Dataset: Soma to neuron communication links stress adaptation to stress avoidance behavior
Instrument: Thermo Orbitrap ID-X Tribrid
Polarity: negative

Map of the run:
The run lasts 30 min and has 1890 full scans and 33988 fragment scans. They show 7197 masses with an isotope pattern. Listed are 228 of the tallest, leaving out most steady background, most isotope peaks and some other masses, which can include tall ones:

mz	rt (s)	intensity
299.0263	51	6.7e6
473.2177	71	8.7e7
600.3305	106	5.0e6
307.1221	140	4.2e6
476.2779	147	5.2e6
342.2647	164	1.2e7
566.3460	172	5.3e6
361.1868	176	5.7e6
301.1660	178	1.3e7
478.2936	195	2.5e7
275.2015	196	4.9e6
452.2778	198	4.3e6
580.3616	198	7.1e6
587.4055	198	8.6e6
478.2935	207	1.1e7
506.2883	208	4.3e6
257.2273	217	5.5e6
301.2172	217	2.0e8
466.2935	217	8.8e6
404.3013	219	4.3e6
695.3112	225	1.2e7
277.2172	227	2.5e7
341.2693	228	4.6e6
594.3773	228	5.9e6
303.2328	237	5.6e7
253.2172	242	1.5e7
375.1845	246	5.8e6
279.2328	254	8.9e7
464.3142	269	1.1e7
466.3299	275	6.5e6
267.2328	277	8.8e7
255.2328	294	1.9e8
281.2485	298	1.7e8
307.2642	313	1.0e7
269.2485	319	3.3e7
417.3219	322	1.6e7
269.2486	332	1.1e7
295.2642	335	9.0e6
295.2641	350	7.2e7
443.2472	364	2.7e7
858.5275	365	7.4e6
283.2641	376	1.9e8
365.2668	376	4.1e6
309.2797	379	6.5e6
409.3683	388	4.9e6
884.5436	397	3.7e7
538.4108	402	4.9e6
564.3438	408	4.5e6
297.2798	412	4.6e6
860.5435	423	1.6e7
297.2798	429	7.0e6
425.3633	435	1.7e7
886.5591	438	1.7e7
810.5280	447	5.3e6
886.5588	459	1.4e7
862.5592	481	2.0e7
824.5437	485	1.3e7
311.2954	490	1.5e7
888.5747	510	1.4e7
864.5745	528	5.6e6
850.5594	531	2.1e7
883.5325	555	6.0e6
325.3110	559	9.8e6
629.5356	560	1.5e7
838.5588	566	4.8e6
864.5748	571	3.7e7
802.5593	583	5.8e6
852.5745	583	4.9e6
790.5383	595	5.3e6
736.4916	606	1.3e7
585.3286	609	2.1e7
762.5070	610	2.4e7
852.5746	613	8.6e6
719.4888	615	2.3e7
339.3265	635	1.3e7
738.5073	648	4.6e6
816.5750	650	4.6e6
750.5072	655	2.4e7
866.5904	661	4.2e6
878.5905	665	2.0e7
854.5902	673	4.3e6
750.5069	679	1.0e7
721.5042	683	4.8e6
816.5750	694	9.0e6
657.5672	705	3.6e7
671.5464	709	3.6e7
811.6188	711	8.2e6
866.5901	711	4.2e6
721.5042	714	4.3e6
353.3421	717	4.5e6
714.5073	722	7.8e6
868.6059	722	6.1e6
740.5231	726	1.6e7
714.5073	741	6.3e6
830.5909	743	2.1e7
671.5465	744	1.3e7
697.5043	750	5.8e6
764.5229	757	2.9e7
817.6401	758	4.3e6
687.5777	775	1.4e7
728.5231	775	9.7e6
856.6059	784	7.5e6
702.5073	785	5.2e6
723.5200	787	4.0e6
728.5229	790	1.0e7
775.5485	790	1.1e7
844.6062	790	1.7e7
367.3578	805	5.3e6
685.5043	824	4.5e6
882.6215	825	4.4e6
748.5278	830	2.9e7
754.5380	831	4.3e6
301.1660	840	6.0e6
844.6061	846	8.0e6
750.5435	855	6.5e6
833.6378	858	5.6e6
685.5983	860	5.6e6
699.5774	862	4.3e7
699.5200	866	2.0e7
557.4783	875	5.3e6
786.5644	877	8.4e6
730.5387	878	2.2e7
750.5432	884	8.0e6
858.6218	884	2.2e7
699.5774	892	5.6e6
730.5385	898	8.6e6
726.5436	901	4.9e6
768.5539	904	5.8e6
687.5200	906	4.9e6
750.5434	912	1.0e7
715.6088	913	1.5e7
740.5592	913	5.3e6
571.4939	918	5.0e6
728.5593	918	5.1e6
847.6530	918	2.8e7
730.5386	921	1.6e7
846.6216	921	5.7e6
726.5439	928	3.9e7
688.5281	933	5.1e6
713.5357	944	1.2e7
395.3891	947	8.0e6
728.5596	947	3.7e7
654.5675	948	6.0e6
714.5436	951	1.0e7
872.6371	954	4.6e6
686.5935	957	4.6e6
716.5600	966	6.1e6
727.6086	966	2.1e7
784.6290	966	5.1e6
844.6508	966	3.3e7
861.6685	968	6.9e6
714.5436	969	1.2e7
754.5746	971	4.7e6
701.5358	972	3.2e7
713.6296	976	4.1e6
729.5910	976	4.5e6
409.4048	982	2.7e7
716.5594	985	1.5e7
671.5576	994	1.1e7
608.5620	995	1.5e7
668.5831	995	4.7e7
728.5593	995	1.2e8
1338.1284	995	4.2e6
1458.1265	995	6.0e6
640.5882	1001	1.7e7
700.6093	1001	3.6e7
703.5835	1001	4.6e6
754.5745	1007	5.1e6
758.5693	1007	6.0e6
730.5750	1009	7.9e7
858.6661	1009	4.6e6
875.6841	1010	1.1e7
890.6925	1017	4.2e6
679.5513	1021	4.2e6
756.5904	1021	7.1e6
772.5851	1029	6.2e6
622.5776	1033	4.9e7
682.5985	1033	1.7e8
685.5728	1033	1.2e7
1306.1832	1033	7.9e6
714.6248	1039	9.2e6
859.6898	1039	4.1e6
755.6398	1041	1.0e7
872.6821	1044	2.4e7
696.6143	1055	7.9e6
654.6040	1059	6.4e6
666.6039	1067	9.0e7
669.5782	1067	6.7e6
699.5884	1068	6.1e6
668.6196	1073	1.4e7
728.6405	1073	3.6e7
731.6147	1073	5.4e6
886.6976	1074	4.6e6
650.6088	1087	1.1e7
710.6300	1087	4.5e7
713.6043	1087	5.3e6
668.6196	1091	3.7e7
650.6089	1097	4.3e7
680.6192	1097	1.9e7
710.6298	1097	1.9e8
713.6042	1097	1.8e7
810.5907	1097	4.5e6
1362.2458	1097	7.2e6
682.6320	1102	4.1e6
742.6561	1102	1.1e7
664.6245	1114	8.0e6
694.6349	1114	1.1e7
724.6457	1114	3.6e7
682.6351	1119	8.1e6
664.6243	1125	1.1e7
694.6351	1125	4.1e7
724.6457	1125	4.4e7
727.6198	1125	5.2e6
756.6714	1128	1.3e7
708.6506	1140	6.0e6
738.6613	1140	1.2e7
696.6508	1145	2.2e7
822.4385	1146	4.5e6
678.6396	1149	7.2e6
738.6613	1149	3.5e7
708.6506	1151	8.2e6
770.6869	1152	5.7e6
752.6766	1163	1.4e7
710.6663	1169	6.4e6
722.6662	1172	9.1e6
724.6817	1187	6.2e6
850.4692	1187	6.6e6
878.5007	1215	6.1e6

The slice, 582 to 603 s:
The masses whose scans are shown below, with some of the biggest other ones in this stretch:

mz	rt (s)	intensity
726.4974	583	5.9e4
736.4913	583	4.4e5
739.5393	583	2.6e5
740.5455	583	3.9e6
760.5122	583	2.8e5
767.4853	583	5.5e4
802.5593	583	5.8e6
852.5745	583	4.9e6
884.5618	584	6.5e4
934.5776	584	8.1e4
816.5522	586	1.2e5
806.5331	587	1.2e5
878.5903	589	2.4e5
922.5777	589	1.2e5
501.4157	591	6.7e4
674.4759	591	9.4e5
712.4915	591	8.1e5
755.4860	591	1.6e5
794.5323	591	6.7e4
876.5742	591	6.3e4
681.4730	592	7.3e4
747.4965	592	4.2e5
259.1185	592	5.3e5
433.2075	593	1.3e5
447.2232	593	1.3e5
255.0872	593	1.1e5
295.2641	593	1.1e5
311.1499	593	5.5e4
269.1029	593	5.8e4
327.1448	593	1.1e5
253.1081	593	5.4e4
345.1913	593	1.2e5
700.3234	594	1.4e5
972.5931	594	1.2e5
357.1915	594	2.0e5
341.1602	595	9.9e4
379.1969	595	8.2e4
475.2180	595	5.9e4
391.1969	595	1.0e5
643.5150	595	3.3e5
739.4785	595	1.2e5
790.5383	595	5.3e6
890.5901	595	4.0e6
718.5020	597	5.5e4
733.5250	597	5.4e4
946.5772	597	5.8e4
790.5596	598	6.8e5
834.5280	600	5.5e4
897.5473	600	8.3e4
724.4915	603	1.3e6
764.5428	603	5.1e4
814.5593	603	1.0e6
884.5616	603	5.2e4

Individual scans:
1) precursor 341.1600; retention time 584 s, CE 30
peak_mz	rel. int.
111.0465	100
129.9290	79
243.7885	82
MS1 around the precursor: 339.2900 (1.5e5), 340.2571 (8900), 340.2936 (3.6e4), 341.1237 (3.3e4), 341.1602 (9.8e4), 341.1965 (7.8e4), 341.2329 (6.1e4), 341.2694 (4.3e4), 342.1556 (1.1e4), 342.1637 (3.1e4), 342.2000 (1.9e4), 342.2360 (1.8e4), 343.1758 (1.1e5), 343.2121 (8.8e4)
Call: Ion formula probably C17H25O7-. This scan alone may not settle the call. The spectrum may be mixed.

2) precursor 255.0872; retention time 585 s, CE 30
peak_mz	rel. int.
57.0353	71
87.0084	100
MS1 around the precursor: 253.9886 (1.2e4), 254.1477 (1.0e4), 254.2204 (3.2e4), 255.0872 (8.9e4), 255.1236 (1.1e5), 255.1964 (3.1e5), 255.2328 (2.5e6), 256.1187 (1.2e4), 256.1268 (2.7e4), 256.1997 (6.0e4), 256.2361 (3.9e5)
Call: Ion formula C12H15O6-; adduct and structure open.
Peak assignments:
87.0084 C3H3O3-
57.0353 C3H5O-

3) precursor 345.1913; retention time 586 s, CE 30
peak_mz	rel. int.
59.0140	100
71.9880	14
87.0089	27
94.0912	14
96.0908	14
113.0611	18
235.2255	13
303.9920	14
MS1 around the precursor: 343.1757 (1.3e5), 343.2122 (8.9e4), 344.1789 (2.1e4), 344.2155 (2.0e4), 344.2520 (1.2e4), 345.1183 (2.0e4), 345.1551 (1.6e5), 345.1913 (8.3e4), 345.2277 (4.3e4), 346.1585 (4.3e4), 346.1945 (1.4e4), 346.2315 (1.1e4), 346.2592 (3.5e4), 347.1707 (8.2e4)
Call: Ion formula C17H29O7-; adduct and structure open.
Peak assignments:
113.0611 C6H9O2-
87.0089 C3H3O3-
59.0140 C2H3O2-

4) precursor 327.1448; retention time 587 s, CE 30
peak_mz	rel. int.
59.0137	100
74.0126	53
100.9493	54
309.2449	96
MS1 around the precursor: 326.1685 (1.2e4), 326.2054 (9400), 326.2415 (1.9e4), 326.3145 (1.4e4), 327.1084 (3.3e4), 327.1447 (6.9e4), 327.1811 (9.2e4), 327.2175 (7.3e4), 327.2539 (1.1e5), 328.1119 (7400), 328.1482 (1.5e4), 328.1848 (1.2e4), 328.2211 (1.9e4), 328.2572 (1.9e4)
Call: Ion formula C16H23O7-; adduct and structure open. This scan alone may not settle the call. The spectrum may be mixed.

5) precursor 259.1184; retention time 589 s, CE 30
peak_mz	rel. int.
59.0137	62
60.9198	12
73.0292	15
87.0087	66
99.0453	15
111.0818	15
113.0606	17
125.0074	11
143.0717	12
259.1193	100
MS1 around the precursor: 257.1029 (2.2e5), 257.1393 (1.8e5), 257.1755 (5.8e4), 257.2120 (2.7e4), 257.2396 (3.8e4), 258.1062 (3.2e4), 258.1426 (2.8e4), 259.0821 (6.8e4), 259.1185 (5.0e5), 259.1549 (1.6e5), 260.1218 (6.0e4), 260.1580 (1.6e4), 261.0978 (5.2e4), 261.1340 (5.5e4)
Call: Ion formula C12H19O6-; adduct and structure open.
Peak assignments:
259.1193 C12H19O6- precursor
143.0717 C7H11O3-
113.0606 C6H9O2-
111.0818 C7H11O-
99.0453 C5H7O2-
87.0087 C3H3O3-
73.0292 C3H5O2-
59.0137 C2H3O2-

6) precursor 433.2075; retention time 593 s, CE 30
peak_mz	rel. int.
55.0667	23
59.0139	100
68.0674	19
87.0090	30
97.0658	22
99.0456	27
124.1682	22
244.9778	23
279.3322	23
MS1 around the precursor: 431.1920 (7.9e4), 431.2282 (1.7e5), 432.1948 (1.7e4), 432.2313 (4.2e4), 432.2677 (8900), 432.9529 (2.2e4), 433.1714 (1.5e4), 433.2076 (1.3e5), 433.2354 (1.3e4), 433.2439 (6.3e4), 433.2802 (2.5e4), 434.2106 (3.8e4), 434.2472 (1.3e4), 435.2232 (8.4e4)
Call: Ion formula C20H33O10-; adduct and structure open. This scan alone may not settle the call. The spectrum may be mixed.
Peak assignments:
99.0456 C5H7O2-
97.0658 C6H9O-
87.0090 C3H3O3-
59.0139 C2H3O2-

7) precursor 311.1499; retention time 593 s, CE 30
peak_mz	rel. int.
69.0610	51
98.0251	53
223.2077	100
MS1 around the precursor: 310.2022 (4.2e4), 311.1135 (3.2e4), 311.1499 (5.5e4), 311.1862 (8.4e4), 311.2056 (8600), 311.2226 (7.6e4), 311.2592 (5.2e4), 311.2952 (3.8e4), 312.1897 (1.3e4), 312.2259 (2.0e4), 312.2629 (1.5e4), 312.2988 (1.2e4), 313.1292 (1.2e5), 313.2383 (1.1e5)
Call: Ion formula probably C16H23O6-. Another ion of the same compound would help confirm this. The spectrum may be mixed.

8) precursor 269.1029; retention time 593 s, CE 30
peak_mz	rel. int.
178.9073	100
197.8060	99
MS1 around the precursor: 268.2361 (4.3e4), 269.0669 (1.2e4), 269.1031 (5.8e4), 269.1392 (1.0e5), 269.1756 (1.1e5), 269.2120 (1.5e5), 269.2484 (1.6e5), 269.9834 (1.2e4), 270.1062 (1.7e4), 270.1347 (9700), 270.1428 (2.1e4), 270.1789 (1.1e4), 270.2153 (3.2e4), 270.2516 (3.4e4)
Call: Ion formula probably C13H17O6-. This scan alone may not settle the call. The spectrum may be mixed.

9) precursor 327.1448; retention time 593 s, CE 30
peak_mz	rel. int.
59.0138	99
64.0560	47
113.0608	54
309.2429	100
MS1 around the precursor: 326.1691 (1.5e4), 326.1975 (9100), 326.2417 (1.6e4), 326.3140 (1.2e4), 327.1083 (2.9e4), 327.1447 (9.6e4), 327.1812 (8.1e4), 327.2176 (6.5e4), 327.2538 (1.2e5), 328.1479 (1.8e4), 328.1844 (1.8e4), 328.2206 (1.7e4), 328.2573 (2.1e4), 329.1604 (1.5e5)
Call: Ion formula probably C16H23O7-. The spectrum may be mixed.
Peak assignments:
113.0608 C6H9O2-
59.0138 C2H3O2-

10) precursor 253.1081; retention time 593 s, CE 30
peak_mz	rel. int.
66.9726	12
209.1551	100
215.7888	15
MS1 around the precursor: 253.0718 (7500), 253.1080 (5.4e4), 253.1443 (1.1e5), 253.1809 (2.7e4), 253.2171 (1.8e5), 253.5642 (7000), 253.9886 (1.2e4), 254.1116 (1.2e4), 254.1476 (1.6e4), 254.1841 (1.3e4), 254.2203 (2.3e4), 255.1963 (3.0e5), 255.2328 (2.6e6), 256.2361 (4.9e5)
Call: Ion formula probably C13H17O5-. Another ion of the same compound would help confirm this. The spectrum may be mixed.

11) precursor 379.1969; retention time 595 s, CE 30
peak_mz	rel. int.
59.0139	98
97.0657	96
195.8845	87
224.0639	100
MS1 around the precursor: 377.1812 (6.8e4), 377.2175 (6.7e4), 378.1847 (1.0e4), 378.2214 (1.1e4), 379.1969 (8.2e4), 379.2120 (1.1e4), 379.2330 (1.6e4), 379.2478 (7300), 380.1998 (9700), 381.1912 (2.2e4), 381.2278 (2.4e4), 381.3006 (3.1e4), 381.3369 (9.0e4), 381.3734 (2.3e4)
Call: Ion formula probably C17H31O9-. This scan alone may not settle the call.
Peak assignments:
97.0657 C6H9O-
59.0139 C2H3O2-

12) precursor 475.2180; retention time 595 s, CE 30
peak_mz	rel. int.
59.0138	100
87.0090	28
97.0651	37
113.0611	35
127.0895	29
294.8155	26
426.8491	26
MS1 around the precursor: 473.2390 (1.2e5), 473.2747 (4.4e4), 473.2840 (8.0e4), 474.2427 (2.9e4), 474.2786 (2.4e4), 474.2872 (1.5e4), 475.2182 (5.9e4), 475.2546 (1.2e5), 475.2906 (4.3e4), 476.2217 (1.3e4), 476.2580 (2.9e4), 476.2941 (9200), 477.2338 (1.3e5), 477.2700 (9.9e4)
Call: Ion formula probably C22H35O11-. This scan alone may not settle the call. The spectrum may be mixed.
Peak assignments:
113.0611 C6H9O2-
97.0651 C6H9O-
87.0090 C3H3O3-
59.0138 C2H3O2-

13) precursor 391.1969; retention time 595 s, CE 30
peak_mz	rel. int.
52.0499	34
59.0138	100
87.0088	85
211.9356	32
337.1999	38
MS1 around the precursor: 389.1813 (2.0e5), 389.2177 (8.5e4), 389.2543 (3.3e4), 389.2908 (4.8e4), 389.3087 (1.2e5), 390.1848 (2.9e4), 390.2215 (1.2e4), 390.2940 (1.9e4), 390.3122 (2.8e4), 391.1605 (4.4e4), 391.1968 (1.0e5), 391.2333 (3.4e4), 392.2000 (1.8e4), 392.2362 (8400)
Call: Ion formula probably C18H31O9-.
Peak assignments:
87.0088 C3H3O3-
59.0138 C2H3O2-

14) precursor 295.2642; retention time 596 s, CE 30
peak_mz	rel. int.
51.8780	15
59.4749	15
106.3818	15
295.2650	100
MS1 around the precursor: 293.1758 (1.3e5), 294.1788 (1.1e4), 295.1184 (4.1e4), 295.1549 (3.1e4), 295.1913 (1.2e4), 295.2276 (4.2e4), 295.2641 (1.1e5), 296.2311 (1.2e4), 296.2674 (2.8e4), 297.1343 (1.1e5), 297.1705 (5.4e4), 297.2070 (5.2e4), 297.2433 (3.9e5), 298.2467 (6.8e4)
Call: Ion formula probably C19H35O2-. This scan alone may not settle the call. The spectrum may be mixed.

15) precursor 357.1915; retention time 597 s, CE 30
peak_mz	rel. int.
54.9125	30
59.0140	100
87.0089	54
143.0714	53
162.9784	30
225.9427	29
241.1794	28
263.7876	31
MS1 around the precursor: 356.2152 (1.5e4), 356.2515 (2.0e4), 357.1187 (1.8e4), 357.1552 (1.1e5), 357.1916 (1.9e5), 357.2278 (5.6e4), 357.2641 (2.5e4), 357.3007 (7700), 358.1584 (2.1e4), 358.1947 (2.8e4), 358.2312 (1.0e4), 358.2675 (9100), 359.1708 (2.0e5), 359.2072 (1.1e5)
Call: Ion formula C18H29O7-; adduct and structure open. This scan alone may not settle the call. The spectrum may be mixed.
Peak assignments:
143.0714 C7H11O3-
87.0089 C3H3O3-
59.0140 C2H3O2-

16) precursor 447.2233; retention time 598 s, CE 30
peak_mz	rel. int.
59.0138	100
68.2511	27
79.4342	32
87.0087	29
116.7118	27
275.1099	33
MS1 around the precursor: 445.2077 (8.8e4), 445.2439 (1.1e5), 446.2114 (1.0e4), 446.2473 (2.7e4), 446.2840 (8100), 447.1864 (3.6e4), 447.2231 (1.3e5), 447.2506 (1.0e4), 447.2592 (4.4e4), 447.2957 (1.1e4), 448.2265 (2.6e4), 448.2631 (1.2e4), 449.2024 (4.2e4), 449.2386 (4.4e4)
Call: Ion formula probably C21H35O10-.
Peak assignments:
87.0087 C3H3O3-
59.0138 C2H3O2-

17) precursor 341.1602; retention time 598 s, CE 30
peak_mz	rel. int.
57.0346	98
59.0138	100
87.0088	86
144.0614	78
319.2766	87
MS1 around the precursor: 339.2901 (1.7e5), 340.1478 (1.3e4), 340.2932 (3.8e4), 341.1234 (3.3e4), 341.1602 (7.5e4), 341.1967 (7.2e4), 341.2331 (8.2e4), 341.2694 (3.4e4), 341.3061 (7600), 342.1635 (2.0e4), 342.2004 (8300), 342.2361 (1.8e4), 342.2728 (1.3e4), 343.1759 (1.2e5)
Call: Ion formula probably C17H25O7-. The spectrum may be mixed.
Peak assignments:
87.0088 C3H3O3-
59.0138 C2H3O2-
57.0346 C3H5O-

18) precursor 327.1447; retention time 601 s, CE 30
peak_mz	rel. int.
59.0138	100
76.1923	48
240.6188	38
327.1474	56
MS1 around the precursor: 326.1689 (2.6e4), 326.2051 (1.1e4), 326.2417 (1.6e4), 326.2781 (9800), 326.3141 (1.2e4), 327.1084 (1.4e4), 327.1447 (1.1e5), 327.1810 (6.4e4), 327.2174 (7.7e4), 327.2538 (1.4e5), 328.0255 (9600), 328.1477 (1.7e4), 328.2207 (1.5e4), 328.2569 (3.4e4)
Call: Ion formula probably C16H23O7-. This scan alone may not settle the call. The spectrum may be mixed.
Peak assignments:
327.1474 C16H23O7- precursor
59.0138 C2H3O2-

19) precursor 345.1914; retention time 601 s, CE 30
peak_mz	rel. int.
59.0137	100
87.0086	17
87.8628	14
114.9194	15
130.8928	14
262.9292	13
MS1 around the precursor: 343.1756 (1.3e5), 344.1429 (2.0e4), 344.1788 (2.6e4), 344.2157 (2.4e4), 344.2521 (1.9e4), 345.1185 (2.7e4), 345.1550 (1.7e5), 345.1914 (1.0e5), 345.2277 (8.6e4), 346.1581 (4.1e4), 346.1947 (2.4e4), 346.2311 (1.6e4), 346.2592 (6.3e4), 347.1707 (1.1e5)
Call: Ion formula probably C17H29O7-. The spectrum may be mixed.
Peak assignments:
87.0086 C3H3O3-
59.0137 C2H3O2-

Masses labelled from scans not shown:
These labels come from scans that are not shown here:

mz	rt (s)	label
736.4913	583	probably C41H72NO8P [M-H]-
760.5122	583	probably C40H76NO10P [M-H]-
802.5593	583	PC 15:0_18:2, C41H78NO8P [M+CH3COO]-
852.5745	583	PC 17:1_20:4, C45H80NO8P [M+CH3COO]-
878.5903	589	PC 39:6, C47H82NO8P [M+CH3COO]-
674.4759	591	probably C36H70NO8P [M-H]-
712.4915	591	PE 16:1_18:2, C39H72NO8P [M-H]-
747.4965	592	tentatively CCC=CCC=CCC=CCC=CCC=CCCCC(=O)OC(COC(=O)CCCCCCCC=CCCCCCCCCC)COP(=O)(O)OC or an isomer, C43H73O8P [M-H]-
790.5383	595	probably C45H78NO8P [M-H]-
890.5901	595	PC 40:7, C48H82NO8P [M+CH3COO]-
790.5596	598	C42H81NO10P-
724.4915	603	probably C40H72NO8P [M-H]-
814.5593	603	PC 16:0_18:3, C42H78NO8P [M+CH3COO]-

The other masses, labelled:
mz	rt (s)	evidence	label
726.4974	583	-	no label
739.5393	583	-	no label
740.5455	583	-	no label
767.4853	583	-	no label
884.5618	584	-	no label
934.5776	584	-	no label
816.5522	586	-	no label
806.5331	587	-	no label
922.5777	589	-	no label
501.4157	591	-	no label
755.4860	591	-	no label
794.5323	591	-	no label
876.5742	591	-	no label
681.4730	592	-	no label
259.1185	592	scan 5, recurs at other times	C12H19O6- (perhaps background, or a peak's tail)
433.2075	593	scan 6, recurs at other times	probably C20H33O10- (the spectrum may be mixed) (perhaps background, or a peak's tail)
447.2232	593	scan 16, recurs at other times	tentatively C21H35O10- (perhaps background, or a peak's tail)
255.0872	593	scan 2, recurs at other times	C12H15O6- (perhaps background, or a peak's tail)
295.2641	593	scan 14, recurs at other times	tentatively C19H35O2- (the spectrum may be mixed) (perhaps background, or a peak's tail)
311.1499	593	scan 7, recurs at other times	tentatively C16H23O6- (the spectrum may be mixed) (perhaps background, or a peak's tail)
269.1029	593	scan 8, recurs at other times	tentatively C13H17O6- (the spectrum may be mixed) (perhaps background, or a peak's tail)
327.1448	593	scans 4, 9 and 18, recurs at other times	probably C16H23O7- (the spectrum may be mixed) (perhaps background, or a peak's tail)
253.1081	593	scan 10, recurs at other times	tentatively C13H17O5- (the spectrum may be mixed) (perhaps background, or a peak's tail)
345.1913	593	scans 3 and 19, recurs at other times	C17H29O7- (perhaps background, or a peak's tail)
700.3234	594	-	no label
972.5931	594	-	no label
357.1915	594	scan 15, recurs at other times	probably C18H29O7- (the spectrum may be mixed) (perhaps background, or a peak's tail)
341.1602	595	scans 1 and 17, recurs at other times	tentatively C17H25O7- (the spectrum may be mixed) (perhaps background, or a peak's tail)
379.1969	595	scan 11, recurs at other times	tentatively C17H31O9- (perhaps background, or a peak's tail)
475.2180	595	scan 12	tentatively C22H35O11- (the spectrum may be mixed)
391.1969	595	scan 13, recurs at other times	tentatively C18H31O9- (perhaps background, or a peak's tail)
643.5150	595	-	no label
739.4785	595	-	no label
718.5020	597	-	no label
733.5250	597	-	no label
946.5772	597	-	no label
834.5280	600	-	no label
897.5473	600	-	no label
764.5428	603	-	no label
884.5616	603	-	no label